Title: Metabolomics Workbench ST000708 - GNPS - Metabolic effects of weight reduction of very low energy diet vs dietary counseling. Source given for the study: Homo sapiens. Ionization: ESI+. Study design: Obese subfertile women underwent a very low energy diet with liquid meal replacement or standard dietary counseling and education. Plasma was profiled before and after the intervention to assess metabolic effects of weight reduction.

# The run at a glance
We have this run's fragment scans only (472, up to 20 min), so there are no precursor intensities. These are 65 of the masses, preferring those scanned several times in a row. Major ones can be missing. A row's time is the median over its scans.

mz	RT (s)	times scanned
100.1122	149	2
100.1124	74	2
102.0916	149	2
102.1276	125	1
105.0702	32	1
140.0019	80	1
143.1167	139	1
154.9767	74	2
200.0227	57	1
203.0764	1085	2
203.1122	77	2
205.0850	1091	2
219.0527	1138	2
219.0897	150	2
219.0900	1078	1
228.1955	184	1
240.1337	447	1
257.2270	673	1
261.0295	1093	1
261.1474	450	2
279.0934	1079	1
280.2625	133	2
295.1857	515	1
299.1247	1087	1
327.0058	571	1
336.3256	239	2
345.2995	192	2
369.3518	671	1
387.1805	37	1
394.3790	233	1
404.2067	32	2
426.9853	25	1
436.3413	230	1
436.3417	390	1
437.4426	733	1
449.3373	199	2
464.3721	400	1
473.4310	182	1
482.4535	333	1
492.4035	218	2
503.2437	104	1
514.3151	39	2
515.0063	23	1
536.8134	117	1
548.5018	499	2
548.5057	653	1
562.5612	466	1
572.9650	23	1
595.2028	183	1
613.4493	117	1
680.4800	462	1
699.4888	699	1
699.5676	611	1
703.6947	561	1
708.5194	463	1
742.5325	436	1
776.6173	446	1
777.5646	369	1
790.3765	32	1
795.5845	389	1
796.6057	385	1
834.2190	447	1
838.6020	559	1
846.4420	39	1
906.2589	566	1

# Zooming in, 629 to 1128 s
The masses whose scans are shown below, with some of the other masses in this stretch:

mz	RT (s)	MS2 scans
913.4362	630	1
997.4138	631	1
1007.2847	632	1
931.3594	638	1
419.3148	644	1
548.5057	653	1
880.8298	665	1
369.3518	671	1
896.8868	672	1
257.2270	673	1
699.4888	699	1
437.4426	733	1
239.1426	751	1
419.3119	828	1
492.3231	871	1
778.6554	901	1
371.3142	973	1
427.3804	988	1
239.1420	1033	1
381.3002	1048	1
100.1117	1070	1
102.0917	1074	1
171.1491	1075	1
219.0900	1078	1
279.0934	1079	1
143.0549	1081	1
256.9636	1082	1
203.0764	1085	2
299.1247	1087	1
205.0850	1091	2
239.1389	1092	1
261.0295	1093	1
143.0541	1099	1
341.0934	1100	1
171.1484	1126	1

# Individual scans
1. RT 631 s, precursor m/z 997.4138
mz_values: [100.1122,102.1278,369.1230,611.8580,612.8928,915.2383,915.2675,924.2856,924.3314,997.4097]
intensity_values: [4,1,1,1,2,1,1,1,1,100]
Fragments with one fitting formula: 102.1278 C6H16N+, 100.1122 C6H14N+. No confident formula. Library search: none.

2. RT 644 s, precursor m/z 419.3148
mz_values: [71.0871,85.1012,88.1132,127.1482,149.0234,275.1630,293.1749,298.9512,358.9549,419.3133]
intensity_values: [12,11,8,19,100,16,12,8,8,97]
Tentative formulas, best first: C26H43O4+, score 0.51. If right, neutral C26H42O4, [M+H]+. If C26H43O4+: assigned ions: 293.1749 C17H25O4+, 275.1630 C17H23O3+, 149.0234 C8H5O3+, 127.1482 C9H19+, 85.1012 C6H13+. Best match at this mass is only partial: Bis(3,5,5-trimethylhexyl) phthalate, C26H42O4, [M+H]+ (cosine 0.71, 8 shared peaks).

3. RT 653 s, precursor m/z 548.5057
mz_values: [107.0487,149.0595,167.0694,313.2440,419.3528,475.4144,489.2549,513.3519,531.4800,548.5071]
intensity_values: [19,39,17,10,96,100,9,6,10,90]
Likely Irganox 1076, CCCCCCCCCCCCCCCCCCOC(=O)CCc1cc(C(C)(C)C)c(O)c(C(C)(C)C)c1 or a close isomer (C35H62O3, [M+NH4]+).
Assigned peaks: 107.0487: C7H7O+ | 149.0595: C9H9O2+ | 167.0694: C9H11O3+ | 419.3528: C27H47O3+ | 475.4144: C31H55O3+ (C4H11N lost) | 531.4800: C35H63O3+ (NH3 lost) | 548.5071: precursor
Chance of each structure for C35H62O3 [M+NH4]+: Irganox 1076, CCCCCCCCCCCCCCCCCCOC(=O)CCc1cc(C(C)(C)C)c(O)c(C(C)(C)C)c1, p=0.40 | none of these, p=0.60

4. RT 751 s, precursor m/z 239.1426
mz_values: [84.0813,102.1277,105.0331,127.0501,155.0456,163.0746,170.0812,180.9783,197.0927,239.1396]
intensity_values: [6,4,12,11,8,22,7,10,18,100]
Fragments with one fitting formula: 102.1277 C6H16N+. No confident formula. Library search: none.

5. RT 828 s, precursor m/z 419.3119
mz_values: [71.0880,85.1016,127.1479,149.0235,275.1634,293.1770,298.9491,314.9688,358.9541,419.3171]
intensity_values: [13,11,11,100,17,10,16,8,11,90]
Tentatively Diisononyl phthalate, CC(C)CCCCCCOC(=O)c1ccccc1C(=O)OCCCCCCC(C)C or a related isomer (C26H42O4, [M+H]+). Class: Benzene and substituted derivatives. A better scan would help confirm this.
Assigned peaks: 85.1016: C6H13+ | 127.1479: C9H19+ | 149.0235: C8H5O3+ | 275.1634: C17H23O3+ | 293.1770: C17H25O4+ | 419.3171: precursor

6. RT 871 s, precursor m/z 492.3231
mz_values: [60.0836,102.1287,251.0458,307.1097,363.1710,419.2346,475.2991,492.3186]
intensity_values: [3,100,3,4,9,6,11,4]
Precursor loses NH3 to 475.2991. Tentative formulas, best first: C28H47NO4P+, score 0.61; C30H42N3O3+, score 0.20; C27H46N3O3S+, score 0.17. If C28H47NO4P+: fragment formulas: 475.2991 C28H44O4P+, 419.2346 C24H36O4P+, 363.1710 C20H28O4P+. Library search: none.

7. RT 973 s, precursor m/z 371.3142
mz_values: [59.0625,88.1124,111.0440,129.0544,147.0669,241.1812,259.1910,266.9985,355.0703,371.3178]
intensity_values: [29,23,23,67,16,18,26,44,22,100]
C22H43O4+; most likely C22H42O4 as [M+H]+. No structure assigned.

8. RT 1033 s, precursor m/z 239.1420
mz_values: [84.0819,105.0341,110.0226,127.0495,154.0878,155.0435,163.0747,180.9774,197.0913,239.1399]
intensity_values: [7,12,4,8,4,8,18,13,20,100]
Fragments with one fitting formula: 84.0819 C5H10N+. No confident formula. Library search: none.

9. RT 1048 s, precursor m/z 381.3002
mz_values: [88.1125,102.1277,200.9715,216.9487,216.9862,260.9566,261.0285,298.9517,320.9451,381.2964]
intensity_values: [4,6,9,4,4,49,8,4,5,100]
Fragments with one fitting formula: 102.1277 C6H16N+, 88.1125 C5H14N+. No confident formula. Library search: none.

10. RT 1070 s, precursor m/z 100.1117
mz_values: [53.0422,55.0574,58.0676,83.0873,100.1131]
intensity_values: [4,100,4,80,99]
Best ion formula, uncertain: C6H14N+. A better scan would help confirm this.

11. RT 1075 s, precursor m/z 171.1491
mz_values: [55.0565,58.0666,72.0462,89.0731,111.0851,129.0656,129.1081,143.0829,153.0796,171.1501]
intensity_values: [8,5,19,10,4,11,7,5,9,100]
C9H19N2O+; most likely C9H18N2O as [M+H]+. No structure assigned.

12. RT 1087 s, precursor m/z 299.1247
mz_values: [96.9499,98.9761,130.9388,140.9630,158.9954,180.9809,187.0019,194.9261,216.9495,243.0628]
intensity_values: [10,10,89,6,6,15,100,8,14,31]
C12H28O2PS2+; most likely C12H27O2PS2 as [M+H]+. No structure assigned. A better scan would help confirm this.
Assigned peaks: 96.9499: H2O2PS+ | 130.9388: H4O2PS2+ | 187.0019: C4H12O2PS2+ | 243.0628: C8H20O2PS2+ (C4H8 lost)
Chance of each structure for C12H27O2PS2 [M+H]+: 1-bis(butylsulfanyl)phosphoryloxybutane, CCCCOP(=O)(SCCCC)SCCCC, p=0.14 | CC(C)COP(=O)(SCC(C)C)SCC(C)C, p=0.10 | 2-bis(butan-2-ylsulfanyl)phosphoryloxybutane, CCC(C)OP(=O)(SC(C)CC)SC(C)CC, p=0.03 | none of these, p=0.73

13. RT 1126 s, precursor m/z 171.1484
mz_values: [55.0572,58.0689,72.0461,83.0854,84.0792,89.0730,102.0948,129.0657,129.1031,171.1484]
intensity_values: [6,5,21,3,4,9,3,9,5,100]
C9H19N2O+; most likely C9H18N2O as [M+H]+. No structure assigned.

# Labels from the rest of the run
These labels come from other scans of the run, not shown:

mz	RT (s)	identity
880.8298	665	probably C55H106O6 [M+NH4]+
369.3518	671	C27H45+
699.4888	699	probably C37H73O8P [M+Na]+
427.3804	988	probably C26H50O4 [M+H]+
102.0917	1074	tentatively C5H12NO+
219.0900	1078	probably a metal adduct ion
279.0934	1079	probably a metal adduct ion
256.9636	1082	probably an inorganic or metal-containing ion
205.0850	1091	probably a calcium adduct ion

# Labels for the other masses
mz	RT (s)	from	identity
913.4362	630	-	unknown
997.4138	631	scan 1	unknown
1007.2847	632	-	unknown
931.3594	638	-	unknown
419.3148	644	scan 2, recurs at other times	unknown (perhaps background, or a peak's tail)
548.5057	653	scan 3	likely Irganox 1076 or an isomer, C35H62O3 [M+NH4]+, usually a lab contaminant
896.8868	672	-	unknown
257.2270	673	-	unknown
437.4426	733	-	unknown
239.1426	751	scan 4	unknown
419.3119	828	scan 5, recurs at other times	tentatively Diisononyl phthalate or an isomer, C26H42O4 [M+H]+, usually a lab contaminant (perhaps background, or a peak's tail)
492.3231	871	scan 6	unknown
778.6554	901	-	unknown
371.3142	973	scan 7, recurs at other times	probably C22H42O4 [M+H]+ (perhaps background, or a peak's tail)
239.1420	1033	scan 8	unknown
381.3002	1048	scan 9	unknown
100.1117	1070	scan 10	tentatively C6H14N+
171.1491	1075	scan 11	probably C9H18N2O [M+H]+
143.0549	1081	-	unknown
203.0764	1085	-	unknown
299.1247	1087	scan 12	probably C12H27O2PS2 [M+H]+
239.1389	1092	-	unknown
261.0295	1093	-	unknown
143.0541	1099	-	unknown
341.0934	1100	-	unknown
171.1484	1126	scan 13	probably C9H18N2O [M+H]+